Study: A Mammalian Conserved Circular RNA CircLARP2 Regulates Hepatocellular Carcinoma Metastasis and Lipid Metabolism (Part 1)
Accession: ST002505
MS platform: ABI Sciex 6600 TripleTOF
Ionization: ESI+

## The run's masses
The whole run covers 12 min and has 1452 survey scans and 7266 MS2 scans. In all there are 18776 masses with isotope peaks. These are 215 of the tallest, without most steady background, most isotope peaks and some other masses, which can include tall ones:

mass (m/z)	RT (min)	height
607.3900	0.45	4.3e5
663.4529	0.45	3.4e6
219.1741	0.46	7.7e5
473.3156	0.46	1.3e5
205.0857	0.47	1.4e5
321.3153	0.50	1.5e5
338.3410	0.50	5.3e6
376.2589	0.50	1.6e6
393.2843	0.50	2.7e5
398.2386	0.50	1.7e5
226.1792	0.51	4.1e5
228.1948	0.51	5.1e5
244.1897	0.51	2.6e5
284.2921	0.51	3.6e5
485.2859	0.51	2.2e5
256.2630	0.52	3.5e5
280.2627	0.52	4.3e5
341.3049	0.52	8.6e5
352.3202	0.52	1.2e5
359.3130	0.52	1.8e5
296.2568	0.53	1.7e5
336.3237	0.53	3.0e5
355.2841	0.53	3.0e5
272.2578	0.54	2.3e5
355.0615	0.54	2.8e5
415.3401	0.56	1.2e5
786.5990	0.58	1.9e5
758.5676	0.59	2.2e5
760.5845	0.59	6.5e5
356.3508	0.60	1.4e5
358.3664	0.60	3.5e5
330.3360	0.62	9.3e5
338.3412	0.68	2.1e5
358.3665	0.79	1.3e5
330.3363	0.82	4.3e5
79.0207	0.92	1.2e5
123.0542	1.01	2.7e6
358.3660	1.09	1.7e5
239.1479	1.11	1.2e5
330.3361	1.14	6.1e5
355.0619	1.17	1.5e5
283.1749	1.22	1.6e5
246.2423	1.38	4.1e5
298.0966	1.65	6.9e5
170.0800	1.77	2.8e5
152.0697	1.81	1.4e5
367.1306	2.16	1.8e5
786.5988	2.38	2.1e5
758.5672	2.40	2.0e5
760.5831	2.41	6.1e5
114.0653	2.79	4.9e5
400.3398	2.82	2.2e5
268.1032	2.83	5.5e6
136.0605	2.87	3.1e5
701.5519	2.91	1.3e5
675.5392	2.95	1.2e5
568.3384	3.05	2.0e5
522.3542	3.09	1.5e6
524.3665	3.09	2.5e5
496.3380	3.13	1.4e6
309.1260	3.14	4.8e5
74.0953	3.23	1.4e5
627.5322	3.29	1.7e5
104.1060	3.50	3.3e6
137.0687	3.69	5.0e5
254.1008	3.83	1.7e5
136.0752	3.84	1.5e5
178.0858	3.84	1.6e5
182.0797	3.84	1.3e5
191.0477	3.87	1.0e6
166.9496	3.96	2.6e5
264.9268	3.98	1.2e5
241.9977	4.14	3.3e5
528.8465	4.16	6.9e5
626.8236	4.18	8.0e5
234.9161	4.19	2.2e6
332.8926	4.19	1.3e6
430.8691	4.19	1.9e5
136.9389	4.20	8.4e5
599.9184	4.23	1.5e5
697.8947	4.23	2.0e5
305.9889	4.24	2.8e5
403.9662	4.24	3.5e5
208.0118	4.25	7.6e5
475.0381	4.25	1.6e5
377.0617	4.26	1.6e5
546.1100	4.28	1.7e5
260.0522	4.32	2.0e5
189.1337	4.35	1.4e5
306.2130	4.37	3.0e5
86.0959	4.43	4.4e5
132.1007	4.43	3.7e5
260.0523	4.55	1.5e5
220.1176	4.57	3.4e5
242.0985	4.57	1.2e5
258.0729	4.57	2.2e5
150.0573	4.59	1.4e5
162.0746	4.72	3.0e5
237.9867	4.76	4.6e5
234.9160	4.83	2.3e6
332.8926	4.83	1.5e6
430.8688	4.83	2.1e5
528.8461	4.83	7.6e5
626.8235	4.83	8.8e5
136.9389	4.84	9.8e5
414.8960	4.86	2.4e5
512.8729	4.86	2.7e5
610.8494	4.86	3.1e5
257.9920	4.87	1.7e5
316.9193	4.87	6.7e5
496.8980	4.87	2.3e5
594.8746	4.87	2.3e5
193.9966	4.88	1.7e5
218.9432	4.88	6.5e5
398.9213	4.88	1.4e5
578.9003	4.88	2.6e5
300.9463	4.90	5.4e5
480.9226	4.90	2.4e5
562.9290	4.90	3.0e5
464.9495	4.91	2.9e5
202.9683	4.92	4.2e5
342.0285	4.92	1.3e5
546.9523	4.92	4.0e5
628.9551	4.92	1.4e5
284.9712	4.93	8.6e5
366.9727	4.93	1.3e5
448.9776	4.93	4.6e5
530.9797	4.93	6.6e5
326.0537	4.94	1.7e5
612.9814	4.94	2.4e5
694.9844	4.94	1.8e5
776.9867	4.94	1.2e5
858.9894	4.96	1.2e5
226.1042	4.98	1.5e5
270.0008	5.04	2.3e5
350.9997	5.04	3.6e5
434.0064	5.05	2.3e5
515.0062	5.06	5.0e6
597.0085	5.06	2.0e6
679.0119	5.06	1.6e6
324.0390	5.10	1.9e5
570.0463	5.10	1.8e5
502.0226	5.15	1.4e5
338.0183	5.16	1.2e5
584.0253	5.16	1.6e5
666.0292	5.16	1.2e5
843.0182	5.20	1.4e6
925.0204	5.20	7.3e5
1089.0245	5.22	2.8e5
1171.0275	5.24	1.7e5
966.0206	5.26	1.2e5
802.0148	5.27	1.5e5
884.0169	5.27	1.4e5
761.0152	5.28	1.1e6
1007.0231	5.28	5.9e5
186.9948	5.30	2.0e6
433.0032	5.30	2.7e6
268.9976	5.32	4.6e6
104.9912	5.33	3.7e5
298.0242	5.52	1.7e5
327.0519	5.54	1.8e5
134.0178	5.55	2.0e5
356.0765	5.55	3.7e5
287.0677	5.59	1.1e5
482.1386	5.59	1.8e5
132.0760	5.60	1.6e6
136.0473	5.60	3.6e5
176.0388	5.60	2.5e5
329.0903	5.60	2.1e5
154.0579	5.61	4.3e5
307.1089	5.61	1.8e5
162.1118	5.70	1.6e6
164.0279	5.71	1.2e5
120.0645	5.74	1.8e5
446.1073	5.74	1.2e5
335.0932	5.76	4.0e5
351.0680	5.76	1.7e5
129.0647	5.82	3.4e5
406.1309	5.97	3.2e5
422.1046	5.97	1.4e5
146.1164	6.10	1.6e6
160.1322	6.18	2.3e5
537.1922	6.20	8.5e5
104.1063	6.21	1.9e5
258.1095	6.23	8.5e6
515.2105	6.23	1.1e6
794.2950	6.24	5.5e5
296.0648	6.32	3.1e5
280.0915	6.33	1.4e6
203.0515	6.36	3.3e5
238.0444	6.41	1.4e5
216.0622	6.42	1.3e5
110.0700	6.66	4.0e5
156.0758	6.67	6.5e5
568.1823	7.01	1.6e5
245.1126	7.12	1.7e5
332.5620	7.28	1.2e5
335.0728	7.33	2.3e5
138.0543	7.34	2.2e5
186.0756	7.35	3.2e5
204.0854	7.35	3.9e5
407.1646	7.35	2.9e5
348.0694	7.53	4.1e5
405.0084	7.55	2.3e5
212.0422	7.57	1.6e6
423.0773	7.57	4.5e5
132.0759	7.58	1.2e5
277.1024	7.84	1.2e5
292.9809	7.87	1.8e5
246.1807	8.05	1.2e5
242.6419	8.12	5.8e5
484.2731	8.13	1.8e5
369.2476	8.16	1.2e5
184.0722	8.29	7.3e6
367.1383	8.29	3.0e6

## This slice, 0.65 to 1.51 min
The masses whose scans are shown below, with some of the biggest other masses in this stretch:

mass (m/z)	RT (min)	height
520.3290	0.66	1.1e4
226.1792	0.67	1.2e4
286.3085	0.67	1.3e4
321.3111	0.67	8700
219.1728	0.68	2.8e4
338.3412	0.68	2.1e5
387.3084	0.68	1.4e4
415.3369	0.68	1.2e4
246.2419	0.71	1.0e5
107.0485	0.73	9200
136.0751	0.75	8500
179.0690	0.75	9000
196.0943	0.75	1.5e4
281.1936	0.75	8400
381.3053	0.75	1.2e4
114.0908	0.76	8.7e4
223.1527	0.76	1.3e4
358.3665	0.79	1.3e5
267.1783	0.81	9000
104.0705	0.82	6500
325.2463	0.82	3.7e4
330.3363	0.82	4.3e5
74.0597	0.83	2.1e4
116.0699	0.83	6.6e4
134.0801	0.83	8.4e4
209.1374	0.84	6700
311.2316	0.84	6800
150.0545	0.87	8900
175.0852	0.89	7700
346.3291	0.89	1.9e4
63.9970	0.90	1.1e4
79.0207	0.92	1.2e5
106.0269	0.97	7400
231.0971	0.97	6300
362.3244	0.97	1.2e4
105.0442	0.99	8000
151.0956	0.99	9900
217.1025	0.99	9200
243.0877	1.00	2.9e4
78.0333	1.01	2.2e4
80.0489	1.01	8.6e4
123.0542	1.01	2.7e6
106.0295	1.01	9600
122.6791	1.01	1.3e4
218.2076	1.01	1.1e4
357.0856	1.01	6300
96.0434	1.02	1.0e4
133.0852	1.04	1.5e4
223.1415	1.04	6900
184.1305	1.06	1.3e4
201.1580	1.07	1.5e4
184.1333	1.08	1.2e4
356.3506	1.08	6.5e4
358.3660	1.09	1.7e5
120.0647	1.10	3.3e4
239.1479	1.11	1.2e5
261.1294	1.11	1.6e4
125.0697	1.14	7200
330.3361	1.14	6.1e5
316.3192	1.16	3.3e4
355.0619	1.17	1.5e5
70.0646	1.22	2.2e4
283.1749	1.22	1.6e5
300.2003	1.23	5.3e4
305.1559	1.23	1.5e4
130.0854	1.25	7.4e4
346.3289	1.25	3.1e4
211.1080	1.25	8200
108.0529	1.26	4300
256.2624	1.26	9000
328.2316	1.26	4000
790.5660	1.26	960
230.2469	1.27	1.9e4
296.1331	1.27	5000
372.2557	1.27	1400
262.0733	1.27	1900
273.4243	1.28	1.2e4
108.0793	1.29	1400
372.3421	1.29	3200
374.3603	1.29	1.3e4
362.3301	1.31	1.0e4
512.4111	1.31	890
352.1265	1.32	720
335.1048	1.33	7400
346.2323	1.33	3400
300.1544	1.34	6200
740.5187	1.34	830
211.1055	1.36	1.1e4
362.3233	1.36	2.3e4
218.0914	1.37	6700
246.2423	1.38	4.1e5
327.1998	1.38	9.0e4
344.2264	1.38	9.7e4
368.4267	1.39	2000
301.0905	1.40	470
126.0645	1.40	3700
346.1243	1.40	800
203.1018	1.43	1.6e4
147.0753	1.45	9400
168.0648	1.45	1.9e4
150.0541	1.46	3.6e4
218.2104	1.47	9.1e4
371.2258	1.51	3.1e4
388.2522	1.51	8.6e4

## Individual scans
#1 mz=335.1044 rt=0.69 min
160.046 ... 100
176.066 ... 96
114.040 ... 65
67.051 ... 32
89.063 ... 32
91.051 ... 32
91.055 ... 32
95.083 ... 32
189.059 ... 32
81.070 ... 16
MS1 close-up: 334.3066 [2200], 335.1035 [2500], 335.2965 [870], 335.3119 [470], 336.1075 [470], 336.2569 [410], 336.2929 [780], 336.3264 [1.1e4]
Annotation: Ion formula C16H19N2O4S+; adduct and structure open. The spectrum may be mixed.

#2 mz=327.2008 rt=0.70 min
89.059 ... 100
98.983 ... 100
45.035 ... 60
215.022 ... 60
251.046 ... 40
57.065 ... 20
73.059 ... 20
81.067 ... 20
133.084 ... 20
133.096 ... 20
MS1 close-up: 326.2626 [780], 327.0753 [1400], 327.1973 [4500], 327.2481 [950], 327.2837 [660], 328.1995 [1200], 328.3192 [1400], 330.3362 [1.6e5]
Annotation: Tentative composition C14H31O8+. Some main peaks are unassigned, so the spectrum may be mixed.

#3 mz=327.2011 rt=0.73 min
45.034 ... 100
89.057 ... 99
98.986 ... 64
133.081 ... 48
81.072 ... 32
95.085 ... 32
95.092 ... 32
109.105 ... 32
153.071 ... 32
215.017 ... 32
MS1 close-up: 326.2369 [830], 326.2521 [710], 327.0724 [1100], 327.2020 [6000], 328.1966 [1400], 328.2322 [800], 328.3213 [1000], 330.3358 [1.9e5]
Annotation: Ion formula C14H31O8+; adduct and structure open. A better scan would help confirm this. Some main peaks are unassigned, so the spectrum may be mixed.

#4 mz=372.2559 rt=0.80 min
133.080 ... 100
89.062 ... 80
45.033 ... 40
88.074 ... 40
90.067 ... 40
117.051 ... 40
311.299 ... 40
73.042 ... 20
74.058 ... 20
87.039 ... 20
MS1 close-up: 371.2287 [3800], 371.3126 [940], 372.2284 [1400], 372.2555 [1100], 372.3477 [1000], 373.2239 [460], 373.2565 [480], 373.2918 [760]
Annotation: Fragments with one fitting formula: 45.033 C2H5O+. The spectrum may be mixed.

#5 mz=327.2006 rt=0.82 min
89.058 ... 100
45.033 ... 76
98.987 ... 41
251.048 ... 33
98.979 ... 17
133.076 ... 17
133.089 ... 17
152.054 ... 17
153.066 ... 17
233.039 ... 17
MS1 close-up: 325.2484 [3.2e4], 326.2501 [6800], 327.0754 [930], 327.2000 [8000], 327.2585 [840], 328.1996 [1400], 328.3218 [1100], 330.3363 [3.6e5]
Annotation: Tentative composition C14H31O8+. This ion alone may not settle the call. Some main peaks are unassigned, so the spectrum may be mixed.

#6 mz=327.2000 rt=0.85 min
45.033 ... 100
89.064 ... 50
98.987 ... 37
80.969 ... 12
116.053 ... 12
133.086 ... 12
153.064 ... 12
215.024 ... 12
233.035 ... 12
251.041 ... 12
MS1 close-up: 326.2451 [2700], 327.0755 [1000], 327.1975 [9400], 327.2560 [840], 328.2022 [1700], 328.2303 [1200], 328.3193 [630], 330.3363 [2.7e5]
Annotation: Likely heptaethylene glycol, OCCOCCOCCOCCOCCOCCOCCO (C14H30O8, [M+H]+). Some main peaks are unassigned, so the spectrum may be mixed.

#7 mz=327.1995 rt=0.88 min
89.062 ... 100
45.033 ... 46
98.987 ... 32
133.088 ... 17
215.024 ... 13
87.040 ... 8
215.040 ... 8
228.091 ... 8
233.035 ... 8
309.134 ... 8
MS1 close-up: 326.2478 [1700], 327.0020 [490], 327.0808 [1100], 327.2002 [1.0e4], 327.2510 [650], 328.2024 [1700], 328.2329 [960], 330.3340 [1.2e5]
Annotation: Tentative composition C14H31O8+. This ion alone may not settle the call. Some main peaks are unassigned, so the spectrum may be mixed.

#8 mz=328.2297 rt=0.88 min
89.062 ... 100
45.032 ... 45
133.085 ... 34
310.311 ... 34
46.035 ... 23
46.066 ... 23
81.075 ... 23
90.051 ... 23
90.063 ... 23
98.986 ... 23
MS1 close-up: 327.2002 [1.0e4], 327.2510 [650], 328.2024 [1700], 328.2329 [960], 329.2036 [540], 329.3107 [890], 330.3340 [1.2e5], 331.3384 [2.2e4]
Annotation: Fragments with one fitting formula: 46.066 C2H8N+. The spectrum may be mixed.

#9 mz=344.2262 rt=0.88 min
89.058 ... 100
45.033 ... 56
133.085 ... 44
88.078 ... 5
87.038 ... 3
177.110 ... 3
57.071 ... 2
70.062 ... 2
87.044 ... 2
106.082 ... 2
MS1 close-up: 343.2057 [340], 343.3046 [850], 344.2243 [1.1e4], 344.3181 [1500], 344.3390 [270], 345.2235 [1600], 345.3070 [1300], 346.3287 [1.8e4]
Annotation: Ion formula C14H34NO8+; adduct and structure open. Class: Organooxygen compounds. A better scan would help confirm this.
Fragment ions:
45.033 C2H5O+
133.085 C6H13O3+

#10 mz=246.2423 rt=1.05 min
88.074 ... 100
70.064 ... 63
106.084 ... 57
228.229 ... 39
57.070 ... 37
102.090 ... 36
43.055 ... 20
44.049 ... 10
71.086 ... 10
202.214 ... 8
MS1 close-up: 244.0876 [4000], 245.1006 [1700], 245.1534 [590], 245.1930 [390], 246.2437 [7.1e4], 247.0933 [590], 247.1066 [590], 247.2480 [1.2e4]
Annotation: Fragments with one fitting formula: 71.086 C5H11+, 57.070 C4H9+, 44.049 C2H6N+, 43.055 C3H7+.

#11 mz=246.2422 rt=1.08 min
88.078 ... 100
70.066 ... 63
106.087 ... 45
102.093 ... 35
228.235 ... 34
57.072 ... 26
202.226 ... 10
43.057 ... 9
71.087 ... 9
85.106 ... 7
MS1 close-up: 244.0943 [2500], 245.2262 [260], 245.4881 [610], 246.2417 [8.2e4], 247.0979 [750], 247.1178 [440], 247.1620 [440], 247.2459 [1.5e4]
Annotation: Tentative composition C14H32NO2+. This spectrum alone may not be enough to confirm it.

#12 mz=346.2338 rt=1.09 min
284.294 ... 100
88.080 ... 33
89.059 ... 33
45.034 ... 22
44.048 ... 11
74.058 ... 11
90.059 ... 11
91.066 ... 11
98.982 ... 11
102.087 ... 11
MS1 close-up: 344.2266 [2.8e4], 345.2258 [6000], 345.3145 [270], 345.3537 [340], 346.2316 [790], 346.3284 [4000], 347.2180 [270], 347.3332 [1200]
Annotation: Fragments with one fitting formula: 89.059 C4H9O2+, 45.034 C2H5O+. Commonly read as 89.059 (polyethylene glycol unit), though other structures fit. The spectrum may be mixed.

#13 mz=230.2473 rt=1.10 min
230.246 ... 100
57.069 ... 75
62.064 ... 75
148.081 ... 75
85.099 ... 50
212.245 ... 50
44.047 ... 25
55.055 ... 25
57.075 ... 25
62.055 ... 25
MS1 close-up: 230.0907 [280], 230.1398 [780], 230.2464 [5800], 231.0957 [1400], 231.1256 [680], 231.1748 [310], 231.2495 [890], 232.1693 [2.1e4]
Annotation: Tentative composition C14H32NO+. A better scan would help confirm this. Some main peaks are unassigned, so the spectrum may be mixed.

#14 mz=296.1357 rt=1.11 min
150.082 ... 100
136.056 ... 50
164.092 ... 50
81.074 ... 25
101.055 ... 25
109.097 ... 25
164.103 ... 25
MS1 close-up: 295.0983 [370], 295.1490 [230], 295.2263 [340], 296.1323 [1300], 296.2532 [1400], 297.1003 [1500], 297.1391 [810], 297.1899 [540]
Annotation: Tentative composition C12H18N5O4+. A better scan would help confirm this. Some main peaks are unassigned, so the spectrum may be mixed.

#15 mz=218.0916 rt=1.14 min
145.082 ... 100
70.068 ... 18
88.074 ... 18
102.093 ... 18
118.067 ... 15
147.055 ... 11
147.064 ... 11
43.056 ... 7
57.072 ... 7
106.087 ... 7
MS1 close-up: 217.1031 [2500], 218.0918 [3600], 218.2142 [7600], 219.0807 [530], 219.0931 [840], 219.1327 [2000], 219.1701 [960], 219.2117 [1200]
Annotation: Tentative composition C11H12N3O2+. A better scan would help confirm this. Some main peaks are unassigned, so the spectrum may be mixed. The spectrum may be mixed.

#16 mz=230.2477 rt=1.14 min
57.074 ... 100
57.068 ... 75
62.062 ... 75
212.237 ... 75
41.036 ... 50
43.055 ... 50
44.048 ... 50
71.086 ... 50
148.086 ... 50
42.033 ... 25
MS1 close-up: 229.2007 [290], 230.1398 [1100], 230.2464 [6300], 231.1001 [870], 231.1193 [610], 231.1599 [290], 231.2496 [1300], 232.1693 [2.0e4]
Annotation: Tentative composition C14H32NO+. Some main peaks are unassigned, so the spectrum may be mixed.

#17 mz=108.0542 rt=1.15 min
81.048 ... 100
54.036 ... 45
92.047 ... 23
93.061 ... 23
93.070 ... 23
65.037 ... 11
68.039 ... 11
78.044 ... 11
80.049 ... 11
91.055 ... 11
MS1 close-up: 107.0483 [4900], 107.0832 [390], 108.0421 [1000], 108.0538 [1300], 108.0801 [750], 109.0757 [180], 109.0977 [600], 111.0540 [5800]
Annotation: Fragments with one fitting formula: 80.049 C5H6N+. The spectrum may be mixed.

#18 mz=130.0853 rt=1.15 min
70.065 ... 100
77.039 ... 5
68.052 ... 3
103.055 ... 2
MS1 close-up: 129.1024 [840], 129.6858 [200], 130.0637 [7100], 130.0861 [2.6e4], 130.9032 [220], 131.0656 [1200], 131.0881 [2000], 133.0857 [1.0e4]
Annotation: Tentative composition C6H12NO2+.
Fragment ions:
70.065 C4H8N+ loss of C2H4O2
77.039 C6H5+ loss of 2 H2O + NH3
Possible structures for C6H11NO2 [M+H]+ (probability):
O=C(O)CC1CCCN1, p=0.09
Methyl D-prolinate, COC(=O)C1CCCN1, p=0.06
none of these, p=0.85

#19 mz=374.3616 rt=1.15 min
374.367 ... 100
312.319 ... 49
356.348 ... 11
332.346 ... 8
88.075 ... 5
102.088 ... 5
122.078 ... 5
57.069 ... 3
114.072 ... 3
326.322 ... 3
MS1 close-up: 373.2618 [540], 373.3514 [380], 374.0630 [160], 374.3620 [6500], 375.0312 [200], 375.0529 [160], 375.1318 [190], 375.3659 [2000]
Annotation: Fragments with one fitting formula: 88.075 C4H10NO+, 57.069 C4H9+.

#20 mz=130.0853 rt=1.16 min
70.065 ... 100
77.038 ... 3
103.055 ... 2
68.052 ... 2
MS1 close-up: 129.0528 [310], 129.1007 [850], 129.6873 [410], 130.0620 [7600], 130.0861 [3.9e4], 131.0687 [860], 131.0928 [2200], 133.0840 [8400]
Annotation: Tentative composition C6H12NO2+.
Fragment ions:
70.065 C4H8N+ loss of C2H4O2
Possible structures for C6H11NO2 [M+H]+ (probability):
O=C(O)CC1CCCN1, p=0.09
Methyl D-prolinate, COC(=O)C1CCCN1, p=0.06
none of these, p=0.85

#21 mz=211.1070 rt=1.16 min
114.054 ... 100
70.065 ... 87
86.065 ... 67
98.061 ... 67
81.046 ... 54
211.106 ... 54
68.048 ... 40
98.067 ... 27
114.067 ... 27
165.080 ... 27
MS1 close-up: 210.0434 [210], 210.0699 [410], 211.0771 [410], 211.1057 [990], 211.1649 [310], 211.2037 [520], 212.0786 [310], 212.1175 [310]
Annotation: Ion C10H15N2O3+, likely [M+H]+ of C10H14N2O3; structure open. Class: Carboxylic acids and derivatives. A better scan would help confirm this. The spectrum may be mixed.
Fragment ions:
68.048 C4H6N+
70.065 C4H8N+
81.046 C4H5N2+
98.061 C5H8NO+
114.054 C5H8NO2+ loss of C5H7NO
211.106 C10H15N2O3+ (precursor)
Possible structures for C10H14N2O3 [M+H]+ (probability):
Cyclic-Pro-hyp, O=C1C2CC(O)CN2C(=O)C2CCCN12, p=0.43
none of these, p=0.57

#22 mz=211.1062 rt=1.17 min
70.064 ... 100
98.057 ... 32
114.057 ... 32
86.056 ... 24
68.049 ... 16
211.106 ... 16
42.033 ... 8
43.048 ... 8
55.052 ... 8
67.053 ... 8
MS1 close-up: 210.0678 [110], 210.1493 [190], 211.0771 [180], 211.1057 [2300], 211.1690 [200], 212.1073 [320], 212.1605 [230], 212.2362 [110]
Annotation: Ion C10H15N2O3+, likely [M+H]+ of C10H14N2O3; structure open. Class: Carboxylic acids and derivatives. A better scan would help confirm this.
Fragment ions:
42.033 C2H4N+
68.049 C4H6N+
70.064 C4H8N+
211.106 C10H15N2O3+ (precursor)
Possible structures for C10H14N2O3 [M+H]+ (probability):
Cyclic-Pro-hyp, O=C1C2CC(O)CN2C(=O)C2CCCN12, p=0.43
none of these, p=0.57

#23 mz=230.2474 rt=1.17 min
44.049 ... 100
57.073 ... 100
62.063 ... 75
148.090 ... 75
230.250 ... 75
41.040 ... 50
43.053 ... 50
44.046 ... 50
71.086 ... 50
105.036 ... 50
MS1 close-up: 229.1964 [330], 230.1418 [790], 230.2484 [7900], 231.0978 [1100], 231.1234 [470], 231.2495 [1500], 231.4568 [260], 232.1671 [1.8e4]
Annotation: Tentative composition C14H32NO+. Some main peaks are unassigned, so the spectrum may be mixed.

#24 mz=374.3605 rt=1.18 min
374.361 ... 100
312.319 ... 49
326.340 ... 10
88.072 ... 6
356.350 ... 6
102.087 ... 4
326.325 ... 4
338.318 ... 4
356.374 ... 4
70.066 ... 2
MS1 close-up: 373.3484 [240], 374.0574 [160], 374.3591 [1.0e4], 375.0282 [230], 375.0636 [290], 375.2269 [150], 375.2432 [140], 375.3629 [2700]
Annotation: Tentative composition C22H48NO3+. A better scan would help confirm this.

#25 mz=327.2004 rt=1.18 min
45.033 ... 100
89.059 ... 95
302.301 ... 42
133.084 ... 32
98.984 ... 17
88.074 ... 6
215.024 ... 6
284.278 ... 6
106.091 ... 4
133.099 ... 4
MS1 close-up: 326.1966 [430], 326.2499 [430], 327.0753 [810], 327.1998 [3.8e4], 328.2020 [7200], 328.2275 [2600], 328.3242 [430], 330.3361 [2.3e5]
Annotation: [M+H]+ of C14H30O8; best candidate, uncertain: heptaethylene glycol, OCCOCCOCCOCCOCCOCCOCCO. This spectrum alone may not be enough to confirm it.
Fragment ions:
45.033 C2H5O+
89.059 C4H9O2+
133.084 C6H13O3+
Possible structures for C14H30O8 [M+H]+ (probability):
heptaethylene glycol, OCCOCCOCCOCCOCCOCCOCCO, p=0.61
none of these, p=0.39

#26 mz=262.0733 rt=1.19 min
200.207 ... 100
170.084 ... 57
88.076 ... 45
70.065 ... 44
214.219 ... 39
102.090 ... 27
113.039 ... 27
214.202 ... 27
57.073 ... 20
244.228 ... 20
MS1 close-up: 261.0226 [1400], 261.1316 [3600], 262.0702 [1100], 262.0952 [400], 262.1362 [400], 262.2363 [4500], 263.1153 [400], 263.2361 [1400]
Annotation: Fragments with one fitting formula: 113.039 C9H5+, 88.076 C4H10NO+, 70.065 C4H8N+. Commonly read as 70.065 (proline immonium), though other structures fit.

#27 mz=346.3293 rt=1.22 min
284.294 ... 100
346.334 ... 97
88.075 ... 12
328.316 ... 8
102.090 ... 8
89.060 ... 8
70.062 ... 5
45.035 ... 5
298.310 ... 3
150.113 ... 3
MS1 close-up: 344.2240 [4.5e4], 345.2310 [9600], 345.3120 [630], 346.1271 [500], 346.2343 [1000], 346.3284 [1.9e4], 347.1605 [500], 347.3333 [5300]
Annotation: Tentatively 2-[2-(2-hydroxyethoxy)ethyl-tetradecylamino]ethanol, CCCCCCCCCCCCCCN(CCO)CCOCCO or a related isomer (C20H43NO3, [M+H]+). Class: Organonitrogen compounds.
Fragment ions:
88.075 C4H10NO+
102.090 C5H12NO+
284.294 C18H38NO+ loss of C2H6O2
346.334 C20H44NO3+ (precursor)
Possible structures for C20H43NO3 [M+H]+ (probability):
2-[2-(2-hydroxyethoxy)ethyl-tetradecylamino]ethanol, CCCCCCCCCCCCCCN(CCO)CCOCCO, p=0.37
none of these, p=0.63

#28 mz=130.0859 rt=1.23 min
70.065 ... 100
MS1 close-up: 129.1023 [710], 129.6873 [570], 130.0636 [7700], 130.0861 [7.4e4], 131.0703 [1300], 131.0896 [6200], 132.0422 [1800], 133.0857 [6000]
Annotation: Tentative composition C6H12NO2+.
Fragment ions:
70.065 C4H8N+ loss of C2H4O2
Possible structures for C6H11NO2 [M+H]+ (probability):
O=C(O)CC1CCCN1, p=0.09
Methyl D-prolinate, COC(=O)C1CCCN1, p=0.06
none of these, p=0.85

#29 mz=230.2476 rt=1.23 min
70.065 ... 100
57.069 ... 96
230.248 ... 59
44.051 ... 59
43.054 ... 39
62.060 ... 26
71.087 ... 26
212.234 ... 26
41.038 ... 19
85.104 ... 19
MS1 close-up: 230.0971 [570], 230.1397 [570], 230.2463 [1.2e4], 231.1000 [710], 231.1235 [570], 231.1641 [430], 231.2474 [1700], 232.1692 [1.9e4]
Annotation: Ion formula C14H32NO+; adduct and structure open.
Fragment ions:
41.038 C3H5+
43.054 C3H7+
44.051 C2H6N+
57.069 C4H9+
62.060 C2H8NO+
70.065 C4H8N+
230.248 C14H32NO+ (precursor)

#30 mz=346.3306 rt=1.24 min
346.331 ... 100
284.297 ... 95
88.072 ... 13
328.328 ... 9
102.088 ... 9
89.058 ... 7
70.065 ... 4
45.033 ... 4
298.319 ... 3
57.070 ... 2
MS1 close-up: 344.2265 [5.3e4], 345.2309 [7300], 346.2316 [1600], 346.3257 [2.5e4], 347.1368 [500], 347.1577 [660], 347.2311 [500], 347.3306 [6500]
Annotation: Ion formula C20H44NO3+; adduct and structure open. A better scan would help confirm this.
Fragment ions:
70.065 C4H8N+
284.297 C18H38NO+ loss of C2H6O2
346.331 C20H44NO3+ (precursor)
Possible structures for C20H43NO3 [M+H]+ (probability):
2-[2-(2-hydroxyethoxy)ethyl-tetradecylamino]ethanol, CCCCCCCCCCCCCCN(CCO)CCOCCO, p=0.48
none of these, p=0.52

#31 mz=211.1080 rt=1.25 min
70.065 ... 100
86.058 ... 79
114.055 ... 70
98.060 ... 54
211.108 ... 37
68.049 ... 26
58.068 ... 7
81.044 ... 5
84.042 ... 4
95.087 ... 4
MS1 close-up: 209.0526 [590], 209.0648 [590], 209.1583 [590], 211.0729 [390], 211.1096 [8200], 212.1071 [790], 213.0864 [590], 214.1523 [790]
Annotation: Tentatively Cyclic-Pro-hyp, O=C1C2CC(O)CN2C(=O)C2CCCN12 or a related isomer (C10H14N2O3, [M+H]+).
Fragment ions:
68.049 C4H6N+
70.065 C4H8N+
81.044 C4H5N2+
95.087 C7H11+
98.060 C5H8NO+
114.055 C5H8NO2+ loss of C5H7NO
211.108 C10H15N2O3+ (precursor)

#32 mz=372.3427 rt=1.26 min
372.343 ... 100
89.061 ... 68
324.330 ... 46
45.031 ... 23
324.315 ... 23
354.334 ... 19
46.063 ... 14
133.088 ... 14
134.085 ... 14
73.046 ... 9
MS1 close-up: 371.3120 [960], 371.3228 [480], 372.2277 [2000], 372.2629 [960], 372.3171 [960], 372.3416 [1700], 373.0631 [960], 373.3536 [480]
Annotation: Not annotated. The spectrum may be mixed.

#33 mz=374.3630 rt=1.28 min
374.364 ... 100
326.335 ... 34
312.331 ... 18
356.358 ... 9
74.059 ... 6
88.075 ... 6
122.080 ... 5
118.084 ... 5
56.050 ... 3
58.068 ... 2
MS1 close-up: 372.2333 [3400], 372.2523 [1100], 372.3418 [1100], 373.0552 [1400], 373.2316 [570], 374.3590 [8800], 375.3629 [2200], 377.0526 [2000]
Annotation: Ion formula C22H48NO3+; adduct and structure open. A better scan would help confirm this.

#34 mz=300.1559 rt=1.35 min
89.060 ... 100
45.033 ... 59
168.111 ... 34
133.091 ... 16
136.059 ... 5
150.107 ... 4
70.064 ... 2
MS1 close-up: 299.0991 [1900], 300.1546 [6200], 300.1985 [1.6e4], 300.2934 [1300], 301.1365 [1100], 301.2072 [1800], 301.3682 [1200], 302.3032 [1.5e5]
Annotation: Fragments with one fitting formula: 89.060 C4H9O2+, 45.033 C2H5O+. Commonly read as 89.060 (polyethylene glycol unit), though other structures fit. The spectrum may be mixed.

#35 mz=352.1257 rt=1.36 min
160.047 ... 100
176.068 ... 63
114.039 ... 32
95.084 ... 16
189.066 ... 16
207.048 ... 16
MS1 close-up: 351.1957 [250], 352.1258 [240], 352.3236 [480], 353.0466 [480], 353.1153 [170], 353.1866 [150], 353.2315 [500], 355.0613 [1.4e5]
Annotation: Formula candidates: C17H19N3NaO4+, score 0.21. The spectrum may be mixed.

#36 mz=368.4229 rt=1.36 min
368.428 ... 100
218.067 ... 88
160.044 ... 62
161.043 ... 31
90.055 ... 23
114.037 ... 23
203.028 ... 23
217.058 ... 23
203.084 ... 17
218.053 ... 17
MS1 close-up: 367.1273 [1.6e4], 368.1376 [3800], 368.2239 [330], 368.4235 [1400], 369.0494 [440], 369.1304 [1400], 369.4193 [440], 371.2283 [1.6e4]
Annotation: Fragments with one fitting formula: 90.055 C3H8NO2+. The spectrum may be mixed.

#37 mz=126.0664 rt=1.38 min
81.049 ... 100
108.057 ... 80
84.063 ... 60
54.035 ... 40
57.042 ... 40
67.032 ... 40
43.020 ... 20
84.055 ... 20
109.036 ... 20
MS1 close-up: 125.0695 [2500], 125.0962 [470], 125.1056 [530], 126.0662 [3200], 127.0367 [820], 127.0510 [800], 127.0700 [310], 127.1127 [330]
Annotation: Ion C5H8N3O+, likely [M+H]+ of C5H7N3O; structure open. Some main peaks are unassigned, so the spectrum may be mixed.

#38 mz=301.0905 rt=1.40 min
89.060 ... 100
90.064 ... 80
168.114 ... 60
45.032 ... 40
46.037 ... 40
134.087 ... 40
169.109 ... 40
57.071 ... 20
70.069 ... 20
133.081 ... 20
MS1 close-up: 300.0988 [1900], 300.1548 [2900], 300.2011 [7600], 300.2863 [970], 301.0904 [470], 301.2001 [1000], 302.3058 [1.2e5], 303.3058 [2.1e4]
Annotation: Fragments with one fitting formula: 89.060 C4H9O2+, 57.071 C4H9+, 45.032 C2H5O+. Commonly read as 89.060 (polyethylene glycol unit), though other structures fit. The spectrum may be mixed.

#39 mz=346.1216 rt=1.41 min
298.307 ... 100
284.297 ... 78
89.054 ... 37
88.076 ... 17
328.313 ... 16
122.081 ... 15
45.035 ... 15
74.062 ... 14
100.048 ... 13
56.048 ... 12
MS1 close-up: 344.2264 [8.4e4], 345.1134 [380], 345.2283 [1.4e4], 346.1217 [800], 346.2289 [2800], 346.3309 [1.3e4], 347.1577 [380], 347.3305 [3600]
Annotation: Fragments with one fitting formula: 122.081 C4H12NO3+, 88.076 C4H10NO+, 56.048 C3H6N+. The spectrum may be mixed.

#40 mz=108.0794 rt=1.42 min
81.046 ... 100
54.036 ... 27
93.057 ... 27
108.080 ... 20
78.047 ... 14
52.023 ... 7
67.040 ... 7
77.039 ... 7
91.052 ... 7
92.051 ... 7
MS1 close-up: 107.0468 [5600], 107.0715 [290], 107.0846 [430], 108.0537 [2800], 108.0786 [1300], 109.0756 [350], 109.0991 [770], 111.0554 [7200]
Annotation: Not annotated. The spectrum may be mixed.

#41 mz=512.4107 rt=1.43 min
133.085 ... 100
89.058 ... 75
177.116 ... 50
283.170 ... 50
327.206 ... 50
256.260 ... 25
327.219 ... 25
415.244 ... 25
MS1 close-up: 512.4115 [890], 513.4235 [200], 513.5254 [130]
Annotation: Tentative composition C26H58NO8+. A better scan would help confirm this. Some main peaks are unassigned, so the spectrum may be mixed.

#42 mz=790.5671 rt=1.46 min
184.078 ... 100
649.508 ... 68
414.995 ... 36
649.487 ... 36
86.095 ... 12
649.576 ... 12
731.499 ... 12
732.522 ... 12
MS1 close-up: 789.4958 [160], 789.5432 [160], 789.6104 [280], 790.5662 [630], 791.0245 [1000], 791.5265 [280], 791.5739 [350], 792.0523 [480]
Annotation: Fragments with one fitting formula: 86.095 C5H12N+. The spectrum may be mixed.

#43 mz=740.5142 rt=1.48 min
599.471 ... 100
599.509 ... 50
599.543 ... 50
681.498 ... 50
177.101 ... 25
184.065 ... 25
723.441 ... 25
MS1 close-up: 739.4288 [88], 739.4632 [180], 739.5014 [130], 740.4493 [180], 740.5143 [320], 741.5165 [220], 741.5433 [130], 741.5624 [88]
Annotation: Tentative composition C41H75NO8P+. A better scan would help confirm this.
Fragment ions:
599.471 C38H63O5+
599.543 C40H71O3+

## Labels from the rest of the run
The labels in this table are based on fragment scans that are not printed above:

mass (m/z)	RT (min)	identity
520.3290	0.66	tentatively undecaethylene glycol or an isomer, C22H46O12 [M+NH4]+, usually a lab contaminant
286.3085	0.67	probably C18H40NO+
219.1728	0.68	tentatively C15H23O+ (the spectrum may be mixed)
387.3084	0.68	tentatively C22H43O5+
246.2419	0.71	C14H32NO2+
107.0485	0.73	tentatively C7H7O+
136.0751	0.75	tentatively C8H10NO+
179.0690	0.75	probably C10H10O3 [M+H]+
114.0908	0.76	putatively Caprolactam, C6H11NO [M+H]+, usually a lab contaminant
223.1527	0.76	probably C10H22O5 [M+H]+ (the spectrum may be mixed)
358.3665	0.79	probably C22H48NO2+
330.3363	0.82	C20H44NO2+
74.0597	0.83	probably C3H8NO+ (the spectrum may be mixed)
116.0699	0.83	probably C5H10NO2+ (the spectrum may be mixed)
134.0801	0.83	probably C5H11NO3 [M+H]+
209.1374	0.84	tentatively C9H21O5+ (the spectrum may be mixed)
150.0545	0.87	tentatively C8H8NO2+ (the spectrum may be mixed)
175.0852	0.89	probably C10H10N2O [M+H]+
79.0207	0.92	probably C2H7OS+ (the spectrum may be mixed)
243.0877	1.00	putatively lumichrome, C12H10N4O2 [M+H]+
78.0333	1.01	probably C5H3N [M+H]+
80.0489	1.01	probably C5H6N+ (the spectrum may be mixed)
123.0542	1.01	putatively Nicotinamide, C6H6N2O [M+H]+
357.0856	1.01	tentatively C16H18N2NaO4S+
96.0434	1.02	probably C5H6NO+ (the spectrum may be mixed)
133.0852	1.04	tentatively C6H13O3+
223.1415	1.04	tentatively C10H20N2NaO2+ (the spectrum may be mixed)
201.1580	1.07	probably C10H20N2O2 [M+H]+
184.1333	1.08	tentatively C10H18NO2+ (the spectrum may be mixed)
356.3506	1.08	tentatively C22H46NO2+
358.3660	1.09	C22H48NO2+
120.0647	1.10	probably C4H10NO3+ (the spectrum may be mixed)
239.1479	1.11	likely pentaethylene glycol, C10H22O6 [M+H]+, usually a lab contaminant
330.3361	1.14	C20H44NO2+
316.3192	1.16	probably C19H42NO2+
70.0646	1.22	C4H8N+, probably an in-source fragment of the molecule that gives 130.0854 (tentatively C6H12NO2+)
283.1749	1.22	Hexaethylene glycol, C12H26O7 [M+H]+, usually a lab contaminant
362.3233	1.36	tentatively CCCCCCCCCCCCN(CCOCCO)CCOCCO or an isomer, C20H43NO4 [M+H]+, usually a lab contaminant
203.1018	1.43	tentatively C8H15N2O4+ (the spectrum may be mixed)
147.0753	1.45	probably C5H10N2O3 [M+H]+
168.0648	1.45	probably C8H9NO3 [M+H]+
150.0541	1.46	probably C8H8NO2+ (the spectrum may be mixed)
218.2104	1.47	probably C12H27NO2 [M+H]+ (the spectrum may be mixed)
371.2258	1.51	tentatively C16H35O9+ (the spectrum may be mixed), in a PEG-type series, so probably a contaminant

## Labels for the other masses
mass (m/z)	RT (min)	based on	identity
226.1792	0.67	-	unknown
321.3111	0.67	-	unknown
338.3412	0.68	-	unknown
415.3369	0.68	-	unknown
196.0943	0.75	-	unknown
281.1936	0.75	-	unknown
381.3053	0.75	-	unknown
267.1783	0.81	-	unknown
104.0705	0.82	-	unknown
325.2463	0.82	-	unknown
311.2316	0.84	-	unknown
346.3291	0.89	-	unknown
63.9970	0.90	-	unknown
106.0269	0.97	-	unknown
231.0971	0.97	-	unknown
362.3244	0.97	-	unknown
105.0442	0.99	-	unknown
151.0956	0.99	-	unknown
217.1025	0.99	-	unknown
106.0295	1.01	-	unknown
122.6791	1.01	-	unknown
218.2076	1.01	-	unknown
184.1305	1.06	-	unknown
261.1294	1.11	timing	probably [M+Na]+ of the molecule that gives 239.1479 (likely pentaethylene glycol), usually a lab contaminant
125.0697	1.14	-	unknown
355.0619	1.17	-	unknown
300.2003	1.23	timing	probably [M+NH4]+ of the molecule that gives 283.1749 (Hexaethylene glycol), usually a lab contaminant
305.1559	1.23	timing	probably [M+Na]+ of the molecule that gives 283.1749 (Hexaethylene glycol), usually a lab contaminant
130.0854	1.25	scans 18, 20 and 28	tentatively C6H12NO2+
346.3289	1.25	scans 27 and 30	tentatively 2-[2-(2-hydroxyethoxy)ethyl-tetradecylamino]ethanol or an isomer, C20H43NO3 [M+H]+, usually a lab contaminant
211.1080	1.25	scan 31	tentatively Cyclic-Pro-hyp or an isomer, C10H14N2O3 [M+H]+
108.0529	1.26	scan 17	unknown
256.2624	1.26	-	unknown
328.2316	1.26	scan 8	unknown
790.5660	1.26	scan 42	unknown
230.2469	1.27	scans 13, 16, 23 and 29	tentatively C14H32NO+ (the spectrum may be mixed)
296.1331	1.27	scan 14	tentatively C12H18N5O4+ (the spectrum may be mixed)
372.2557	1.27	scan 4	unknown
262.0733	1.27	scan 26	unknown
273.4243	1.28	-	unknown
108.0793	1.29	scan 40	unknown
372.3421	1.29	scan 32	unknown
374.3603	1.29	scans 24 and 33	tentatively C22H48NO3+
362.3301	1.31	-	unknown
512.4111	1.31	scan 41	tentatively C26H58NO8+ (the spectrum may be mixed)
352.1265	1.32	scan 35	unknown
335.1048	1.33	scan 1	probably C16H19N2O4S+ (the spectrum may be mixed)
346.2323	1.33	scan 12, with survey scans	probably an isotope peak of 344.2264
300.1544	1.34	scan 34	unknown
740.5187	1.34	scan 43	tentatively C41H75NO8P+
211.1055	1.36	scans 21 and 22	probably C10H14N2O3 [M+H]+ (the spectrum may be mixed)
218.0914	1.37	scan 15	tentatively C11H12N3O2+ (the spectrum may be mixed)
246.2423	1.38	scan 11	tentatively C14H32NO2+
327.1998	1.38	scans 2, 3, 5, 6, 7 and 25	likely heptaethylene glycol, C14H30O8 [M+H]+ (the spectrum may be mixed), usually a lab contaminant
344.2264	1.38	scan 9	probably C14H34NO8+, in a PEG-type series, so probably a contaminant
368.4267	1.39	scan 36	unknown
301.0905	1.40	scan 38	unknown
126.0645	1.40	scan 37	probably C5H7N3O [M+H]+ (the spectrum may be mixed)
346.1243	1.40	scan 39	unknown
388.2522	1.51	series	likely a PEG-type polymer or detergent, one of a series 44.026 Da apart in neutral mass

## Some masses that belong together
- At 1.11 min, 2 masses probably come from one molecule, likely pentaethylene glycol (C10H22O6), usually a lab contaminant: 239.1479 [M+H]+ and 261.1294 [M+Na]+.
- At 1.22 min, 3 masses probably come from one molecule, Hexaethylene glycol (C12H26O7), usually a lab contaminant: 283.1749 [M+H]+, 305.1559 [M+Na]+ and 300.2003 [M+NH4]+.